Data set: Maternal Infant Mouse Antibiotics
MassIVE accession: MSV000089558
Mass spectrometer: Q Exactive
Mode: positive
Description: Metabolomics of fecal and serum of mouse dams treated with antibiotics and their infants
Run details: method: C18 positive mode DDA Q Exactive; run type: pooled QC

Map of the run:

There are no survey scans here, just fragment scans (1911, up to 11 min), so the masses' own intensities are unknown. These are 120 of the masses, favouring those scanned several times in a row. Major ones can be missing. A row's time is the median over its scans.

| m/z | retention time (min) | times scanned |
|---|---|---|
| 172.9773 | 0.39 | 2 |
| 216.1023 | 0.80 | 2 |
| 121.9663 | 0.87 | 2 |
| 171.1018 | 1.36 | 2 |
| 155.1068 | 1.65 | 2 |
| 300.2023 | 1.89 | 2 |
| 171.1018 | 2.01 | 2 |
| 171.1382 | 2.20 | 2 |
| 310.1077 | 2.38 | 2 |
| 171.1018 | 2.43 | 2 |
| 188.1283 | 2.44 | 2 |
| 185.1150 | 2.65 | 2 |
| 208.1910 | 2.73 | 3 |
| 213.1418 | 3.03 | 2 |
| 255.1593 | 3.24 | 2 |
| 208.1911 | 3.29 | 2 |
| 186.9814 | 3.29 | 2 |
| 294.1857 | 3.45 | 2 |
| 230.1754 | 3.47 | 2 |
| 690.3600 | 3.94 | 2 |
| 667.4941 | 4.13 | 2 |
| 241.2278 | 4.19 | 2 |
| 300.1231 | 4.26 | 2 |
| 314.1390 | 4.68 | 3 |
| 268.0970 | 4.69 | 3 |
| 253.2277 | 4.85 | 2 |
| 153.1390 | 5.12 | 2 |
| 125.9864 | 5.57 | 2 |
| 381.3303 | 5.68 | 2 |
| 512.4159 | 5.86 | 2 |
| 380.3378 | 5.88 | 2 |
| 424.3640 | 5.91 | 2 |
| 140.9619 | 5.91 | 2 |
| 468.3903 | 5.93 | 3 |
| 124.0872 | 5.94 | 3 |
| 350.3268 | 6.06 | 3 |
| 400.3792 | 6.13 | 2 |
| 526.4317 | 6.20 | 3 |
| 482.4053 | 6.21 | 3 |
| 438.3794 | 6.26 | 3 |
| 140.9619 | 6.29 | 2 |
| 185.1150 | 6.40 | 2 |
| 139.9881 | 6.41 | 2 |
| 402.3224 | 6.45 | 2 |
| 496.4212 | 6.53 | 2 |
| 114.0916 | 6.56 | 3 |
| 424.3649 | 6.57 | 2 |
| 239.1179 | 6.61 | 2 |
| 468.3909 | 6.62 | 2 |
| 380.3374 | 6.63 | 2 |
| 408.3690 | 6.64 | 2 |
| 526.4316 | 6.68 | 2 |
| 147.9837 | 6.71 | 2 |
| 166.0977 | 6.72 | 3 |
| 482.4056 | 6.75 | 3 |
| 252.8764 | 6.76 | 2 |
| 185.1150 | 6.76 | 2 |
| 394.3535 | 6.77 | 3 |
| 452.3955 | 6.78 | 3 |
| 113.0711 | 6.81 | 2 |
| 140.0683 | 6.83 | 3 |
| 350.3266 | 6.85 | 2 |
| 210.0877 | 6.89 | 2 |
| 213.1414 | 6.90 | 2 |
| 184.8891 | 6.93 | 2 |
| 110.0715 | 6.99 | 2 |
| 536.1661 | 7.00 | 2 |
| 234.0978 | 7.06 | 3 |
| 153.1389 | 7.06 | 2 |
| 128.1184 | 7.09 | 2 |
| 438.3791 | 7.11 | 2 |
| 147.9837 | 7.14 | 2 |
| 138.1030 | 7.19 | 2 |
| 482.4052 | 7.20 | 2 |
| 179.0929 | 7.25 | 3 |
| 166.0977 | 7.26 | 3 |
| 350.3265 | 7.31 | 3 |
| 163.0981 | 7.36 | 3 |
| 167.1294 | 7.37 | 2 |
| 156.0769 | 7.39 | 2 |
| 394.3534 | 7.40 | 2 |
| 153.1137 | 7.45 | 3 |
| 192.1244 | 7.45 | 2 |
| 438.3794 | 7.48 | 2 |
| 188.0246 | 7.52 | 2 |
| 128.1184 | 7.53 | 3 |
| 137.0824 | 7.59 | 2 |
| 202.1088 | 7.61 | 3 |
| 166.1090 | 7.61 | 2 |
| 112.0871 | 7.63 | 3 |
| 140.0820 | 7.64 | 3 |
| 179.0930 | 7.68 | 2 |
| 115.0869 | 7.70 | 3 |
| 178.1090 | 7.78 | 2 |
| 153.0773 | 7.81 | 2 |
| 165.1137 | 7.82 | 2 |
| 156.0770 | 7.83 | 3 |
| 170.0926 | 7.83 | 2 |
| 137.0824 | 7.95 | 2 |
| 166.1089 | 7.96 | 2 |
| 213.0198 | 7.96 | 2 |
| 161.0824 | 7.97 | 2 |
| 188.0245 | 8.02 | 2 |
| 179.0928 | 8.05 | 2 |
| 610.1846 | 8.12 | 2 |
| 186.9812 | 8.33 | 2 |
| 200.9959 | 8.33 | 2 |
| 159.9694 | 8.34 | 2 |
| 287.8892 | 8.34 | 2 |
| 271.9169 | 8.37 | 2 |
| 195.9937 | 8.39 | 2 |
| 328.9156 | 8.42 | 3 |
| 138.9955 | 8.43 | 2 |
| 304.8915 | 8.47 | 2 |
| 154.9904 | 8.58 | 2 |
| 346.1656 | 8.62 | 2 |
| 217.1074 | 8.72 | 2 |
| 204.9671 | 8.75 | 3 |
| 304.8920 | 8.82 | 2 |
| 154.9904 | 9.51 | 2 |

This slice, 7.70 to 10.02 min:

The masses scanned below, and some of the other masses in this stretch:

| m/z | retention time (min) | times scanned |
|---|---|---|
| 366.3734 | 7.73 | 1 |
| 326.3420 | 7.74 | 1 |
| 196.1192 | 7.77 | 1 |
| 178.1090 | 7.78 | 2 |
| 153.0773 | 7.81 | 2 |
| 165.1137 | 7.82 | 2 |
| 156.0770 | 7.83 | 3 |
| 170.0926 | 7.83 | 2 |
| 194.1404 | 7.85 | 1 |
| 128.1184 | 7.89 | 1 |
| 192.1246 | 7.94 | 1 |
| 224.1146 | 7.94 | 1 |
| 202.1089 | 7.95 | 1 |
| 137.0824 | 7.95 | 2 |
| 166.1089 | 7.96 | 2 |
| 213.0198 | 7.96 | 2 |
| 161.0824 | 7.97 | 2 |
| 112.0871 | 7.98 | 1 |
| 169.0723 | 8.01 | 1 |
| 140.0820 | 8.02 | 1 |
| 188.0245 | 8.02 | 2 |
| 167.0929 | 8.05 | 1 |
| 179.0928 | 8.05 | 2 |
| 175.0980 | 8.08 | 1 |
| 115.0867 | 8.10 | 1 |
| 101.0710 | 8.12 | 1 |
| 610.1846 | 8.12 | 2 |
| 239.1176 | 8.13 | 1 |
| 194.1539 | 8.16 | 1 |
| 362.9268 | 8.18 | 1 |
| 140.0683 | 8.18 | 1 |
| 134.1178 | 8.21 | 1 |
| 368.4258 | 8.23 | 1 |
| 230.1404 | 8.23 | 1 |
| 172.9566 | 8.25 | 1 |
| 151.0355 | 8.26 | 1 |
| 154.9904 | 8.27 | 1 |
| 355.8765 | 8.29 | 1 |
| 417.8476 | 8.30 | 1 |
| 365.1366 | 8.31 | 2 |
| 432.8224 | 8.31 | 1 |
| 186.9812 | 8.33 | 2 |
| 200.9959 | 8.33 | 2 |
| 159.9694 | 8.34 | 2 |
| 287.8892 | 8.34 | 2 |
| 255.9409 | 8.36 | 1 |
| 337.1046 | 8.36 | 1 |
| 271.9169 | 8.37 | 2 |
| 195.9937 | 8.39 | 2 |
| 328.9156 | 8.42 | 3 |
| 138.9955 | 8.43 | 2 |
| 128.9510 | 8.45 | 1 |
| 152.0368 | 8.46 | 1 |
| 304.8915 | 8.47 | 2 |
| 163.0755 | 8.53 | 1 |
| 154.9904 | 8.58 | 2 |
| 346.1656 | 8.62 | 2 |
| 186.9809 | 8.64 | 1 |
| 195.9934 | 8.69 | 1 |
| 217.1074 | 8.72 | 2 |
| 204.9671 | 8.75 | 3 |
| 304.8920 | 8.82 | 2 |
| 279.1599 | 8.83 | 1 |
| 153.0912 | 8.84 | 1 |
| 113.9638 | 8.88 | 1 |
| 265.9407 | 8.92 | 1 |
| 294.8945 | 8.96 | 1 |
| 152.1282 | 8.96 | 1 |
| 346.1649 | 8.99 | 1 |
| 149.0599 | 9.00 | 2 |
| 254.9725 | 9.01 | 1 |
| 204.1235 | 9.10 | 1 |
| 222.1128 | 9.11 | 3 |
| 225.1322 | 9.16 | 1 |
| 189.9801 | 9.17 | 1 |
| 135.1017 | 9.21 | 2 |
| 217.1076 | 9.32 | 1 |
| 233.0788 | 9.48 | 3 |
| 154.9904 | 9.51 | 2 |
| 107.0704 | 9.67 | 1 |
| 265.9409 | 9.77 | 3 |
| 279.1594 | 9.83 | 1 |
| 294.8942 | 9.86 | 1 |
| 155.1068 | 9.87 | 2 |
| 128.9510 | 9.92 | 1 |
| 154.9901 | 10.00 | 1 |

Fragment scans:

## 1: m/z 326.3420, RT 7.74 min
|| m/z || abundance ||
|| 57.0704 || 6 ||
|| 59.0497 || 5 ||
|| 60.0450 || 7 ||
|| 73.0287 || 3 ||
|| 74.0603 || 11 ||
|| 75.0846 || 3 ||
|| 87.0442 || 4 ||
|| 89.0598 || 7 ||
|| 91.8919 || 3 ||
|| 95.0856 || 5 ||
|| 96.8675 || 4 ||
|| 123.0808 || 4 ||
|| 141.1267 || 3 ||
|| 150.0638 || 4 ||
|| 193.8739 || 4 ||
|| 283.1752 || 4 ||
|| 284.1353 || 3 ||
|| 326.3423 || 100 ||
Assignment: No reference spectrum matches. No formula scored well. Low-mass fragments fit 123.0808 C8H11O+, 95.0856 C7H11+, 89.0598 C4H9O2+, 87.0442 C4H7O2+, 74.0603 C3H8NO+, 73.0287 C3H5O2+, 60.0450 C2H6NO+, 59.0497 C3H7O+, 57.0704 C4H9+.

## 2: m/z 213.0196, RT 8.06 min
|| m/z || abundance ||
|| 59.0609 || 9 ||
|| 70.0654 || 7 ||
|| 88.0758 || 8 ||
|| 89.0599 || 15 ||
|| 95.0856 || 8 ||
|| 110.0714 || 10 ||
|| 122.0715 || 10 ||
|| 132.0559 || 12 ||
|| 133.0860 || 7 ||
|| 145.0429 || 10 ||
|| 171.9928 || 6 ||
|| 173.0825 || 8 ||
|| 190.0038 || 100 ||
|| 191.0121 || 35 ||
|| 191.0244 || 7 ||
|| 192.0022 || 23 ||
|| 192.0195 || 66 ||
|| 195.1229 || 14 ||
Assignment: Reads as iron adduct ion (FeC6H11N3O2+). (p = 0.88)

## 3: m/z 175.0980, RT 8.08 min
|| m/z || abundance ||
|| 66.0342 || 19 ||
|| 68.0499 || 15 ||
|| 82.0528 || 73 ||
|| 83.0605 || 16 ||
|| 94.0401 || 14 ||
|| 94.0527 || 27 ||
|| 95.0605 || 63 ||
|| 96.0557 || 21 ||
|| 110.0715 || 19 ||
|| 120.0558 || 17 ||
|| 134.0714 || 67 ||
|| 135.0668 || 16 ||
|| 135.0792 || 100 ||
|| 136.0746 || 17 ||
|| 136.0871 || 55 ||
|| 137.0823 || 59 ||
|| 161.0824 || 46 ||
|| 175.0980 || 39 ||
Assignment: The ion is C9H11N4+. (p = 0.94).
Peaks:
m/z 66.0342 C4H4N+
m/z 68.0499 C4H6N+
m/z 83.0605 C4H7N2+
m/z 94.0401 C4H4N3+
m/z 94.0527 C5H6N2+•
m/z 95.0605 C5H7N2+
m/z 96.0557 C4H6N3+
m/z 110.0715 C5H8N3+
m/z 120.0558 C6H6N3+
m/z 134.0714 C7H8N3+
m/z 135.0668 C6H7N4+
m/z 135.0792 C7H9N3+•
m/z 136.0871 C7H10N3+
m/z 137.0823 C6H9N4+
m/z 161.0824 C8H9N4+
m/z 175.0980 C9H11N4+ precursor

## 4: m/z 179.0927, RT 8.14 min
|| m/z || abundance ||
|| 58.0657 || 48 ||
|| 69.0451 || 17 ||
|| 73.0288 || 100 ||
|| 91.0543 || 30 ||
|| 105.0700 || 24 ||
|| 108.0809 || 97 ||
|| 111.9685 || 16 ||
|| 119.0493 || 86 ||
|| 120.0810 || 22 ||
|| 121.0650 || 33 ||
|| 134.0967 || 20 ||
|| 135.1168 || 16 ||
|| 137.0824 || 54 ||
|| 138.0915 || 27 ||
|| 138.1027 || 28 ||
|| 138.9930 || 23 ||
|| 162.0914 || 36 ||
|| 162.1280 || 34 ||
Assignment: The ion is C8H11N4O+. A better scan would help confirm this.

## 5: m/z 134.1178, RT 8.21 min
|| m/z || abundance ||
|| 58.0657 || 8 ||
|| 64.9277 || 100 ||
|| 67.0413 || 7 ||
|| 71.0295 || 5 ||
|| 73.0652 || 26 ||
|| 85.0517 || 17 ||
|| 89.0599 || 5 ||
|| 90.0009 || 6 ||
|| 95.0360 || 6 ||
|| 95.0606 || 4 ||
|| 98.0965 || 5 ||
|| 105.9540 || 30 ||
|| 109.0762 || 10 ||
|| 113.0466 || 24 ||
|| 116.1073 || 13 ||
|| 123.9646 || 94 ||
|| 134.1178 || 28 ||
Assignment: C6H16NO2+; most likely C6H15NO2 as [M+H]+. No structure assigned. Much of the strong signal is not assigned to this ion.

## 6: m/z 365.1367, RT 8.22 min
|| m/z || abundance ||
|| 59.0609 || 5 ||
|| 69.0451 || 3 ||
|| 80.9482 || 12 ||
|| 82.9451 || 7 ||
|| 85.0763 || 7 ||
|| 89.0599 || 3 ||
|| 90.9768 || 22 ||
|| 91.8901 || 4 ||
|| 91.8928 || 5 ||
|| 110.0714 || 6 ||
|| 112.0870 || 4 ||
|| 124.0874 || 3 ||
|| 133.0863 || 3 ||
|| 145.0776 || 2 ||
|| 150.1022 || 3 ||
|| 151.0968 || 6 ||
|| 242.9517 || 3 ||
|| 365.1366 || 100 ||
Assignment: The ion is C20H22NaO5+. This ion alone may not settle the call.

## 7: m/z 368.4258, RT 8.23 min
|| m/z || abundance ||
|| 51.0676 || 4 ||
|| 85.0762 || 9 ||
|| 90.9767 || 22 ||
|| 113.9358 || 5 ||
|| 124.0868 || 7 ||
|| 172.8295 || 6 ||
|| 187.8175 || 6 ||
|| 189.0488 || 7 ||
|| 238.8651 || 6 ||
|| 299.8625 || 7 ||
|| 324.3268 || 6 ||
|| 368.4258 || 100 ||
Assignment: Best ion formula, uncertain: C25H54N+.

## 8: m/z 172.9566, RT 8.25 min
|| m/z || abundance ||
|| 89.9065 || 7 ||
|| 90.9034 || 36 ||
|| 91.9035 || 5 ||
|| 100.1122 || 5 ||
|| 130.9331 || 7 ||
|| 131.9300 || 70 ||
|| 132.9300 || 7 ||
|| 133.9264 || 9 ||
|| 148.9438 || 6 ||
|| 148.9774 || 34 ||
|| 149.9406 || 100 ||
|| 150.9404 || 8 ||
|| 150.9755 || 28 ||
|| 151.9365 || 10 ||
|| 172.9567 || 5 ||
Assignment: Reads as inorganic or metal-containing ion. (p = 0.80)

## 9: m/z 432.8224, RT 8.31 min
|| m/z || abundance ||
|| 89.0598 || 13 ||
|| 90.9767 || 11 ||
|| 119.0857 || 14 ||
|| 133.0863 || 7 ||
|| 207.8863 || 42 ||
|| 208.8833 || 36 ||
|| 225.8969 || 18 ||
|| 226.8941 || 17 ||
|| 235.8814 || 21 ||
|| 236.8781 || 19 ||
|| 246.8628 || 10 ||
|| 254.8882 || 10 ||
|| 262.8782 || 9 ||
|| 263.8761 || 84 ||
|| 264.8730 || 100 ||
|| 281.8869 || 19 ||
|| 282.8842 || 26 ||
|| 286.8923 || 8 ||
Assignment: Reads as inorganic or metal-containing ion. (p = 0.80)

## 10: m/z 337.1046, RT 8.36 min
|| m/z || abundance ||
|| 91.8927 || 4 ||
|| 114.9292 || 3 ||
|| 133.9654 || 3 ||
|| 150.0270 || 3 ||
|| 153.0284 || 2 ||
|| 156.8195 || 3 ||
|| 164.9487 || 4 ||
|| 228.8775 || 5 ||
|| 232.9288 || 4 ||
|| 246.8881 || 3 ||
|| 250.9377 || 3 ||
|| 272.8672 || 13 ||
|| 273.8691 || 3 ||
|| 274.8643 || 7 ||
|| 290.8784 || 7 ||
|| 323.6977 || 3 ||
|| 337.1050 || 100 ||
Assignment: The ion is C18H18NaO5+. This ion alone may not settle the call.

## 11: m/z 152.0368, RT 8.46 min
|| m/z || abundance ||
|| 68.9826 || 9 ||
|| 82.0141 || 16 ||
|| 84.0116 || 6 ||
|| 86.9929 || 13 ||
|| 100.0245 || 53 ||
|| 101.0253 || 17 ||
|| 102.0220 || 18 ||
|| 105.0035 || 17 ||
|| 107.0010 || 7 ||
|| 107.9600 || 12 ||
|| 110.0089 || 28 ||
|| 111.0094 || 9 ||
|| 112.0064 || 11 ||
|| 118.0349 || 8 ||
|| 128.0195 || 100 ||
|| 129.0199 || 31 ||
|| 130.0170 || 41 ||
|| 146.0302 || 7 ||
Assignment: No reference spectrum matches. No formula scored well.

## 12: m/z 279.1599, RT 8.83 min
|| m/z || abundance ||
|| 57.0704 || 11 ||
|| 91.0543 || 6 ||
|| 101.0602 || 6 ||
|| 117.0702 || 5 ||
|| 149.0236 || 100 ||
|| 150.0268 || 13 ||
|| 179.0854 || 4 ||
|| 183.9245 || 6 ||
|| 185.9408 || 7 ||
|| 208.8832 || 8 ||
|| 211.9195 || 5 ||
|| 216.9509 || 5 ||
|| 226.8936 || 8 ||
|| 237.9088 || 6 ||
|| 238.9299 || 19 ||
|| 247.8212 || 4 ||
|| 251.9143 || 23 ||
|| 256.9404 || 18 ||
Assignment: C16H23O4+; most likely C16H22O4 as [M+H]+. No structure assigned. (p = 0.84). Likely class: Benzene and substituted derivatives.
Candidates for C16H22O4 [M+H]+, with the chance of each:
Dibutyl phthalate, CCCCOC(=O)c1ccccc1C(=O)OCCCC: 10%
Octyl hydrogen phthalate, CCCCCCCCOC(=O)c1ccccc1C(=O)O: 8%
Diisobutyl phthalate, CC(C)COC(=O)c1ccccc1C(=O)OCC(C)C: 7%
not listed: 75%
Peaks:
m/z 57.0704 C4H9+
m/z 91.0543 C7H7+
m/z 101.0602 C5H9O2+
m/z 117.0702 C9H9+
m/z 149.0236 C8H5O3+
m/z 179.0854 C14H11+

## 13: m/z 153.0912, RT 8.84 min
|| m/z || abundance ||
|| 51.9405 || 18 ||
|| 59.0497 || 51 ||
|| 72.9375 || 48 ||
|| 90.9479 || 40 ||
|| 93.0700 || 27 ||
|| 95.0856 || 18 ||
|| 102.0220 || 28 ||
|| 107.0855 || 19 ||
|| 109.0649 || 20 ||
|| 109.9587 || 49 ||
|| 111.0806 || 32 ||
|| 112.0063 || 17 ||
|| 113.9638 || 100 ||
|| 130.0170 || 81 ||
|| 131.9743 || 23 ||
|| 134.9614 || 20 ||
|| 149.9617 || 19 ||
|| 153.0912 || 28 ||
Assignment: C9H13O2+; most likely C9H12O2 as [M+H]+. No structure assigned. Much of the strong signal is not assigned to this ion.

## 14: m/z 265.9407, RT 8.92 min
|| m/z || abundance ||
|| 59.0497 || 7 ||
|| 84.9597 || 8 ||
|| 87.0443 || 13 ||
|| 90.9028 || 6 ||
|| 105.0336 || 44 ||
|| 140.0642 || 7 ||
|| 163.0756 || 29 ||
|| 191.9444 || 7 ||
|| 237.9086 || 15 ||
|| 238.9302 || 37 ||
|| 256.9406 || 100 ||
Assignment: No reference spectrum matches. No formula scored well. Precursor loses HCN to 238.9302, C2H4 to 237.9086. Low-mass fragments fit 59.0497 C3H7O+.

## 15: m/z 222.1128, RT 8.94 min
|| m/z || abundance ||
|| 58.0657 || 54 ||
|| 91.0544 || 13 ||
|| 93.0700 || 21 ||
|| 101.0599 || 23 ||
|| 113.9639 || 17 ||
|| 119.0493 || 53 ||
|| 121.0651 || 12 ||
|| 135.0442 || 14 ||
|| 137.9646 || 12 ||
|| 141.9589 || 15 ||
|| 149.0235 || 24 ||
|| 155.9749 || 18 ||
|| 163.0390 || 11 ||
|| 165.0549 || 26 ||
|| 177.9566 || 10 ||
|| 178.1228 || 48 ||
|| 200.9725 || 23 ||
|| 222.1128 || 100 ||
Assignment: The ion is C12H16NO3+. (p = 1.00).
Peaks:
m/z 58.0657 C3H8N+
m/z 91.0544 C7H7+
m/z 93.0700 C7H9+
m/z 101.0599 C5H9O2+
m/z 119.0493 C8H7O+
m/z 121.0651 C8H9O+
m/z 135.0442 C8H7O2+
m/z 149.0235 C8H5O3+
m/z 163.0390 C9H7O3+
m/z 165.0549 C9H9O3+
m/z 178.1228 C11H16NO+
m/z 222.1128 C12H16NO3+ precursor

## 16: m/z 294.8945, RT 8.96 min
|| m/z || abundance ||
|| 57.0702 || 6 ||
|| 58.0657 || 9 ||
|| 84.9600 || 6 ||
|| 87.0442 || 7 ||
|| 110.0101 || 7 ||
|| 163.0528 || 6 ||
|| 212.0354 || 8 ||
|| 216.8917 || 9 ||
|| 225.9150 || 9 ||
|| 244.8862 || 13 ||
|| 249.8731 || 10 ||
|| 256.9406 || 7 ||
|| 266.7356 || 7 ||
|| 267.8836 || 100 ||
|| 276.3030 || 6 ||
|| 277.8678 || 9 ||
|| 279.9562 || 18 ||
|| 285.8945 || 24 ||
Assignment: Reads as inorganic or metal-containing ion. (p = 0.80)

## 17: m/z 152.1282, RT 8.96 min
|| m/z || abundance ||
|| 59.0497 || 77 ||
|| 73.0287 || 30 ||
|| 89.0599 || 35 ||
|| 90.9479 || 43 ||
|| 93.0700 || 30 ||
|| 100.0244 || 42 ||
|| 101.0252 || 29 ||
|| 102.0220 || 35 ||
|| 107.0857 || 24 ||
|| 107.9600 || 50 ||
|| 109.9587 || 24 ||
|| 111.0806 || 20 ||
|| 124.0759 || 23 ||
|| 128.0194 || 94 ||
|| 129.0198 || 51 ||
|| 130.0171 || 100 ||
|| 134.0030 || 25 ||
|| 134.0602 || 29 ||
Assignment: C6H18NO3+; most likely C6H14O3 as [M+NH4]+. No structure assigned. Much of the strong signal is not assigned to this ion.

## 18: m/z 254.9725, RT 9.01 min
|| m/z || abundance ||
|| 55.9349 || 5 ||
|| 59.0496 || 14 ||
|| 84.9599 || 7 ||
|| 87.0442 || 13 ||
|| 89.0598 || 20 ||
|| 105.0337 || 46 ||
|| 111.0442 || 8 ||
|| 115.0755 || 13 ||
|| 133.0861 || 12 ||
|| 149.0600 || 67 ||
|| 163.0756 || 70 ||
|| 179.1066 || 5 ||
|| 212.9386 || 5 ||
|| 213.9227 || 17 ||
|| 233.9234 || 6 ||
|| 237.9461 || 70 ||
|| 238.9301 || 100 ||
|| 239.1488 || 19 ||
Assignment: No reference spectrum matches. No formula scored well. Precursor loses NH3 to 237.9461.

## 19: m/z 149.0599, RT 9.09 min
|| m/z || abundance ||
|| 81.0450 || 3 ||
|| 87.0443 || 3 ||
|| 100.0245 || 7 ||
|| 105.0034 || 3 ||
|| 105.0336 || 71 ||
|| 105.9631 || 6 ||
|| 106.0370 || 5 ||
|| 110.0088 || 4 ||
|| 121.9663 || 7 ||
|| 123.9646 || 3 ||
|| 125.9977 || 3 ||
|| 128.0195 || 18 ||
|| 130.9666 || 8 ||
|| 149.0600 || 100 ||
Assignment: C9H9O2+; most likely C9H8O2 as [M+H]+. No structure assigned. (p = 0.97).
Candidates for C9H8O2 [M+H]+, with the chance of each:
Cinnamic acid, O=C(O)C=Cc1ccccc1: 17%
Vinyl benzoate, C=COC(=O)c1ccccc1: 17%
not listed: 66%
Peaks:
m/z 105.0336 C7H5O+
m/z 149.0600 C9H9O2+ precursor

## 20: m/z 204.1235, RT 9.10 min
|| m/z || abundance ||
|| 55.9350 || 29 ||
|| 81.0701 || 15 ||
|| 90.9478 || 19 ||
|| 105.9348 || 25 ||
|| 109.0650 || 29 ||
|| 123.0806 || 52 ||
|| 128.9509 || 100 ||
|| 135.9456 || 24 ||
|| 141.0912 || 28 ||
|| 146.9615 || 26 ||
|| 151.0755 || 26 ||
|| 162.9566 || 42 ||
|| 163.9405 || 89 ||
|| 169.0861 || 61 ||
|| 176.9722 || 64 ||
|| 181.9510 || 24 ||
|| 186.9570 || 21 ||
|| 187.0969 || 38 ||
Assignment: C9H18NO4+; most likely C9H14O4 as [M+NH4]+. No structure assigned. Much of the strong signal is not assigned to this ion.

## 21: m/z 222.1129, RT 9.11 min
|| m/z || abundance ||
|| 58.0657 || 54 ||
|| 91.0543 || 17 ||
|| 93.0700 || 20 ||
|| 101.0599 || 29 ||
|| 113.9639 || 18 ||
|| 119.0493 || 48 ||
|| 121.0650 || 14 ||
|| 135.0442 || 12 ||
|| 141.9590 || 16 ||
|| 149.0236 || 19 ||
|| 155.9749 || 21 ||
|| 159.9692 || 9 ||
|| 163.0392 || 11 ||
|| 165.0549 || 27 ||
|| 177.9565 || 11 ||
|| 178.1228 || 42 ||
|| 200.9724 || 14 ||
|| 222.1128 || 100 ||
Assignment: The ion is C12H16NO3+. (p = 1.00).
Peaks:
m/z 58.0657 C3H8N+
m/z 91.0543 C7H7+
m/z 93.0700 C7H9+
m/z 101.0599 C5H9O2+
m/z 119.0493 C8H7O+
m/z 121.0650 C8H9O+
m/z 135.0442 C8H7O2+
m/z 149.0236 C8H5O3+
m/z 163.0392 C9H7O3+
m/z 165.0549 C9H9O3+
m/z 178.1228 C11H16NO+
m/z 222.1128 C12H16NO3+ precursor

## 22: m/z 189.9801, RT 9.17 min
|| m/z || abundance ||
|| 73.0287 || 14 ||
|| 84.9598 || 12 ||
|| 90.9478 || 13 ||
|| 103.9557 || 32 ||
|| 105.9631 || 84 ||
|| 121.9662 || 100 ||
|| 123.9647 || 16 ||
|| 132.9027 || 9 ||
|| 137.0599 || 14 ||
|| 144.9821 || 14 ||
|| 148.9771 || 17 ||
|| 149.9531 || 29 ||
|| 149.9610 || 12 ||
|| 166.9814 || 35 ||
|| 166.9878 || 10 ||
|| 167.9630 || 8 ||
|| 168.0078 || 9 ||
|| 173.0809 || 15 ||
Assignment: Reads as inorganic or metal-containing ion. (p = 0.80)

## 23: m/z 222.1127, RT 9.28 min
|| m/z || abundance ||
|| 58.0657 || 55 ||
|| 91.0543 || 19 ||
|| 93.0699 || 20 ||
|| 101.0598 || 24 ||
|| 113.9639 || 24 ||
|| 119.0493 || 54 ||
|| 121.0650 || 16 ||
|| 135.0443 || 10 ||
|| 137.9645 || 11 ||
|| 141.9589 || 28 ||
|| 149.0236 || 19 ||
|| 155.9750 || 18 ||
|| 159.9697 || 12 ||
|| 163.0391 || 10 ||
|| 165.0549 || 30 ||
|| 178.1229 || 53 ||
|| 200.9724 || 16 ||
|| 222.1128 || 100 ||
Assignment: The ion is C12H16NO3+. (p = 1.00).
Peaks:
m/z 58.0657 C3H8N+
m/z 91.0543 C7H7+
m/z 93.0699 C7H9+
m/z 101.0598 C5H9O2+
m/z 119.0493 C8H7O+
m/z 121.0650 C8H9O+
m/z 135.0443 C8H7O2+
m/z 149.0236 C8H5O3+
m/z 163.0391 C9H7O3+
m/z 165.0549 C9H9O3+
m/z 178.1229 C11H16NO+
m/z 222.1128 C12H16NO3+ precursor

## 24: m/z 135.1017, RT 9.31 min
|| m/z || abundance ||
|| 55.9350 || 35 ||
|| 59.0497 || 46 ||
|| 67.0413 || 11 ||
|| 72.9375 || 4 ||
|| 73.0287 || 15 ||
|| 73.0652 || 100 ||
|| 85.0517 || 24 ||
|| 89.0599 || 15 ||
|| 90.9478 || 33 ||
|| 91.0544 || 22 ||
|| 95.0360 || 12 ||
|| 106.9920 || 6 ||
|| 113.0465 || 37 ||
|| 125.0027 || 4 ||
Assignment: C6H15O3+; most likely C6H14O3 as [M+H]+. No structure assigned. (p = 0.99). Likely class: Organooxygen compounds.
Peaks:
m/z 59.0497 C3H7O+
m/z 73.0287 C3H5O2+
m/z 73.0652 C4H9O+
m/z 89.0599 C4H9O2+

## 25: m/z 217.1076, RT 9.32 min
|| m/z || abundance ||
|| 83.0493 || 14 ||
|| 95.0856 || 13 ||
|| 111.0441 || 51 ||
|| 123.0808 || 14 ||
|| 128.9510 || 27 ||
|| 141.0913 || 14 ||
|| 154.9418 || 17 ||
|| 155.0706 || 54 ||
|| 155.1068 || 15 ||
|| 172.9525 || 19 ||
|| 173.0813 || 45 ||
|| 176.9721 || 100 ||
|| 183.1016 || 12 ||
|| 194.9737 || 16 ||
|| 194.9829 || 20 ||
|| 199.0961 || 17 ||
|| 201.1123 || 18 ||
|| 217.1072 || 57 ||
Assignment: Best ion formula, uncertain: C10H17O5+. The call may need more than this one scan. (p = 0.68).
Peaks:
m/z 83.0493 C5H7O+
m/z 95.0856 C7H11+
m/z 111.0441 C6H7O2+
m/z 123.0808 C8H11O+
m/z 141.0913 C8H13O2+
m/z 155.0706 C8H11O3+
m/z 155.1068 C9H15O2+
m/z 173.0813 C8H13O4+
m/z 199.0961 C10H15O4+
m/z 217.1072 C10H17O5+ precursor

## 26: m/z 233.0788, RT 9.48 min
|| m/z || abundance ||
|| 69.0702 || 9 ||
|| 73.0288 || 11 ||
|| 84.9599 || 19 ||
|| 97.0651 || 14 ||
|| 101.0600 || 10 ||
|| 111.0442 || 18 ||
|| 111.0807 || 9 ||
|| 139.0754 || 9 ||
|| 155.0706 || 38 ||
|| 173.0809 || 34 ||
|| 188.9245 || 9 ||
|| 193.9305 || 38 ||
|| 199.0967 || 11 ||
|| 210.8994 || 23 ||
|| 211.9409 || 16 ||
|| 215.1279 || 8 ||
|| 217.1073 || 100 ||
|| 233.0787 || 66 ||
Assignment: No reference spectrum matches. No formula scored well. Low-mass fragments fit 155.0706 C8H11O3+, 111.0807 C7H11O+, 111.0442 C6H7O2+, 101.0600 C5H9O2+, 97.0651 C6H9O+, 73.0288 C3H5O2+, 69.0702 C5H9+.

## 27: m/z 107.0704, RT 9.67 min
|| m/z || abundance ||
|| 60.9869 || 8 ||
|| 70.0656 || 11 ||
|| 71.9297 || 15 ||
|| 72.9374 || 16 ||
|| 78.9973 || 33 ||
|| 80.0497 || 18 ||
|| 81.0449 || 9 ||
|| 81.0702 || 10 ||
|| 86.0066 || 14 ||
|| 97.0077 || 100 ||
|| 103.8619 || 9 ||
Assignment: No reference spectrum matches. No formula scored well. Low-mass fragments fit 70.0656 C4H8N+.

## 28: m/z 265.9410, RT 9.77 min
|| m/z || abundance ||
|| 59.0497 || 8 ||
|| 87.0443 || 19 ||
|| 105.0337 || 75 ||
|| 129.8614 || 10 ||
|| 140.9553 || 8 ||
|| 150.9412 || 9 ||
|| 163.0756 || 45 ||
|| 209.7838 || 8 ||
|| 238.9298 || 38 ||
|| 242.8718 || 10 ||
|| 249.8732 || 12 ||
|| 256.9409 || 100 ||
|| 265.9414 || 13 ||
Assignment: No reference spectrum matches. No formula scored well. Precursor loses HCN to 238.9298. Low-mass fragments fit 59.0497 C3H7O+.

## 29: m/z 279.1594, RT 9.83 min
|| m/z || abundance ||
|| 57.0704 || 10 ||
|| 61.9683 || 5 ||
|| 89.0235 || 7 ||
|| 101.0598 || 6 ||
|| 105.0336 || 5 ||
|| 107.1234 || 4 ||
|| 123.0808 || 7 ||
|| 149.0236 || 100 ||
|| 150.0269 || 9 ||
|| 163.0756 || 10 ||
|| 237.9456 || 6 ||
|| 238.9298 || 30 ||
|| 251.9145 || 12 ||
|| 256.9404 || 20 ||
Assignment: C16H23O4+; most likely C16H22O4 as [M+H]+. No structure assigned. (p = 0.79). Likely class: Benzene and substituted derivatives.
Peaks:
m/z 57.0704 C4H9+
m/z 89.0235 C3H5O3+
m/z 101.0598 C5H9O2+
m/z 105.0336 C7H5O+
m/z 123.0808 C8H11O+
m/z 149.0236 C8H5O3+
m/z 163.0756 C10H11O2+

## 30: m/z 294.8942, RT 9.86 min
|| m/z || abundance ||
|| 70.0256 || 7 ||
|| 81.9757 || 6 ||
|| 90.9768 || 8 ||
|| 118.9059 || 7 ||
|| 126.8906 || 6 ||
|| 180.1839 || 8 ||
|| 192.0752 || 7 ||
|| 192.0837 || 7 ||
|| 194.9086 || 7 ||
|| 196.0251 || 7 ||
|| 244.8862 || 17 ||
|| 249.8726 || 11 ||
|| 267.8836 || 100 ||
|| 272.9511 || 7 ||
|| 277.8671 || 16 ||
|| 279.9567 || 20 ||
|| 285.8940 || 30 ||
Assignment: Reads as inorganic or metal-containing ion. (p = 0.80)

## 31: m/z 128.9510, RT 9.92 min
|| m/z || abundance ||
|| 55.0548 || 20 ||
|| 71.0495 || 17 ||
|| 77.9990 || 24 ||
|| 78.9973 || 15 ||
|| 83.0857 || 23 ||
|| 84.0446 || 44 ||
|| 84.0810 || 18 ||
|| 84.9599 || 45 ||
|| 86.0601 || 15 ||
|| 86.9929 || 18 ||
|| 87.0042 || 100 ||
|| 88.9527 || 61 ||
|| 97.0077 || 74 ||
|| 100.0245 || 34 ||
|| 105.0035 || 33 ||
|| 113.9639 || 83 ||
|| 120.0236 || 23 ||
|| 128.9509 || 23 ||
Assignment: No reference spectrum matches. No formula scored well. Precursor loses CO2 to 84.9599.

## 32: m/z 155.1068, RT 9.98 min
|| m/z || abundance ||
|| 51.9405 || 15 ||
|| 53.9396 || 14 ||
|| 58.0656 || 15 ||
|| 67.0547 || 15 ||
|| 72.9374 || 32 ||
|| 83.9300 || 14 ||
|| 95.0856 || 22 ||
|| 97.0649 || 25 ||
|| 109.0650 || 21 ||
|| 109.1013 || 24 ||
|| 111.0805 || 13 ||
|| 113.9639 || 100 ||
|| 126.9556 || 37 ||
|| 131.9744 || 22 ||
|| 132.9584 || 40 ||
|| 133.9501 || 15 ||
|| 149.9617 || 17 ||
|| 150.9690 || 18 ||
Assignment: C9H15O2+; most likely C9H14O2 as [M+H]+. No structure assigned. Much of the strong signal is not assigned to this ion.

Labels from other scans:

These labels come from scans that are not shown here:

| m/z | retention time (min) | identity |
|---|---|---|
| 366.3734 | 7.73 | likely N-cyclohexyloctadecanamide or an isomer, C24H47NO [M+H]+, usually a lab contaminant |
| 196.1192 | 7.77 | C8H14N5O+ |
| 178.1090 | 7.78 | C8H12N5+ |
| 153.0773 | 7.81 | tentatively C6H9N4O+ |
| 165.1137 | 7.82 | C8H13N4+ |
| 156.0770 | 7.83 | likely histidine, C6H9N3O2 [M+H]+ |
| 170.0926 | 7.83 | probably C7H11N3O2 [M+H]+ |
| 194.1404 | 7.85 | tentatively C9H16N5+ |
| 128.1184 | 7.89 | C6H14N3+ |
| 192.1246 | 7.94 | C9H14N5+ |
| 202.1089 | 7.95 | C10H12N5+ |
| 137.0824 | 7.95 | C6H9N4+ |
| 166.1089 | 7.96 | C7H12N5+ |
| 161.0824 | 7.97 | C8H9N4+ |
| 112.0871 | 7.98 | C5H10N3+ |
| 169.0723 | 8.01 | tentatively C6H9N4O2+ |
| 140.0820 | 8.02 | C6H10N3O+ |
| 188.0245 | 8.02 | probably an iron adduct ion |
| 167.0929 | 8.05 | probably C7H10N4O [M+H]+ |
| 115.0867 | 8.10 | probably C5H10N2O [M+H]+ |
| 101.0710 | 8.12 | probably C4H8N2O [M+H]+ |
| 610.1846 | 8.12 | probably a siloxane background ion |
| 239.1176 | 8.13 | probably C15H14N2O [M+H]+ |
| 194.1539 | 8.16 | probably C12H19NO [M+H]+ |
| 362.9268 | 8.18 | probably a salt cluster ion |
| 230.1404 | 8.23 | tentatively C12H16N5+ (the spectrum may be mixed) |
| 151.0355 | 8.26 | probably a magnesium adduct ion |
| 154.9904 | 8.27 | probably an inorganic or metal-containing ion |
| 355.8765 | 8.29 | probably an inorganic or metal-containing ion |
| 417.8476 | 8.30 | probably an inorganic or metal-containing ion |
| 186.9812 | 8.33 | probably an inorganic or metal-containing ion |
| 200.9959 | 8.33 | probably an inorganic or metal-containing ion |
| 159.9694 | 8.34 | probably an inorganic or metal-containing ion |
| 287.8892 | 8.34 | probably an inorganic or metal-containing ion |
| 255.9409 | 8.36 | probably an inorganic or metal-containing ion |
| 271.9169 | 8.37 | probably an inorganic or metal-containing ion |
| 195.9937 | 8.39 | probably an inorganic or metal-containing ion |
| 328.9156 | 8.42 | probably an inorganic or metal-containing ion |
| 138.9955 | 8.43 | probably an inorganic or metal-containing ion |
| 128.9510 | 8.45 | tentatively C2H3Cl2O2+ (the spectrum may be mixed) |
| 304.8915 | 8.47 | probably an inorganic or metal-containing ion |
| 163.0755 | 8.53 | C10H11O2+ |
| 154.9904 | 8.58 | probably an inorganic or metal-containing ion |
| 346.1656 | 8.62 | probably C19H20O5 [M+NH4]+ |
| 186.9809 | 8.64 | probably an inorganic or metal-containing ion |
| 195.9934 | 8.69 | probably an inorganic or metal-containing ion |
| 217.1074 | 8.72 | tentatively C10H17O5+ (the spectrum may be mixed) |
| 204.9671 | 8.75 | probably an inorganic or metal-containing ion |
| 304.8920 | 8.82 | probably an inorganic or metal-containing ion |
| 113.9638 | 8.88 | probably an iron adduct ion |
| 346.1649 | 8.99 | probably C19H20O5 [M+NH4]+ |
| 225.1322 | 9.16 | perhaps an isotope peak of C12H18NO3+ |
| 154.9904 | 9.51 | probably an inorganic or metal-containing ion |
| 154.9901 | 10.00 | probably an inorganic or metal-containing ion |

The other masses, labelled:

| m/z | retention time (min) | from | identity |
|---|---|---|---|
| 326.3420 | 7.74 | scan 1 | not assigned |
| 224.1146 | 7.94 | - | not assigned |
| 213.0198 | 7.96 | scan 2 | probably an iron adduct ion |
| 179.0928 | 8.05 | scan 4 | probably C8H11N4O+ |
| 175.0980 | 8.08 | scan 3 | C9H11N4+ |
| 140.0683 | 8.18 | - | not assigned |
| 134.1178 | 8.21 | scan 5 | probably C6H15NO2 [M+H]+ (the spectrum may be mixed) |
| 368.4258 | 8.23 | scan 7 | tentatively C25H54N+ |
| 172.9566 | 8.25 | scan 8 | probably an inorganic or metal-containing ion |
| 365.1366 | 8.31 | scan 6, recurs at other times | probably C20H22NaO5+ (perhaps background, or a peak's tail) |
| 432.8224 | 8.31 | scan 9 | probably an inorganic or metal-containing ion |
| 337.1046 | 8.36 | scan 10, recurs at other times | probably C18H18NaO5+ (perhaps background, or a peak's tail) |
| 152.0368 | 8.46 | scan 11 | not assigned |
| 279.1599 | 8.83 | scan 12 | probably C16H22O4 [M+H]+ |
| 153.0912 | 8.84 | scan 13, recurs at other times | probably C9H12O2 [M+H]+ (the spectrum may be mixed) (perhaps background, or a peak's tail) |
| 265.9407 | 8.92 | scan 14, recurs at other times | not assigned (perhaps background, or a peak's tail) |
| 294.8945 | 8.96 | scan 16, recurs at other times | probably an inorganic or metal-containing ion (perhaps background, or a peak's tail) |
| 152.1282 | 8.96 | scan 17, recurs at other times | probably C6H14O3 [M+NH4]+ (the spectrum may be mixed) (perhaps background, or a peak's tail) |
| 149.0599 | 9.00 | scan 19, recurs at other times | probably C9H8O2 [M+H]+ (perhaps background, or a peak's tail) |
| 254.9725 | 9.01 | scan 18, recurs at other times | not assigned (perhaps background, or a peak's tail) |
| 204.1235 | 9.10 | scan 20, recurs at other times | probably C9H14O4 [M+NH4]+ (the spectrum may be mixed) (perhaps background, or a peak's tail) |
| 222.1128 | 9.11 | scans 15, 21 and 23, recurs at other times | C12H16NO3+ (perhaps background, or a peak's tail) |
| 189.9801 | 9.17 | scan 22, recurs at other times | probably an inorganic or metal-containing ion (perhaps background, or a peak's tail) |
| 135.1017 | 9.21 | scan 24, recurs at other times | probably C6H14O3 [M+H]+ (perhaps background, or a peak's tail) |
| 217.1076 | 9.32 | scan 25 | tentatively C10H17O5+ |
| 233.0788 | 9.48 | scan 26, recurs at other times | not assigned (perhaps background, or a peak's tail) |
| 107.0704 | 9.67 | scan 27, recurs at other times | not assigned (perhaps background, or a peak's tail) |
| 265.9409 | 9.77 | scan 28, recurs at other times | not assigned (perhaps background, or a peak's tail) |
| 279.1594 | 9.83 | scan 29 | probably C16H22O4 [M+H]+ |
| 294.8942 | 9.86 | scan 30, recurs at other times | probably an inorganic or metal-containing ion (perhaps background, or a peak's tail) |
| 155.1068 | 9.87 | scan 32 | probably C9H14O2 [M+H]+ (the spectrum may be mixed) |
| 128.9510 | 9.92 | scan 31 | not assigned |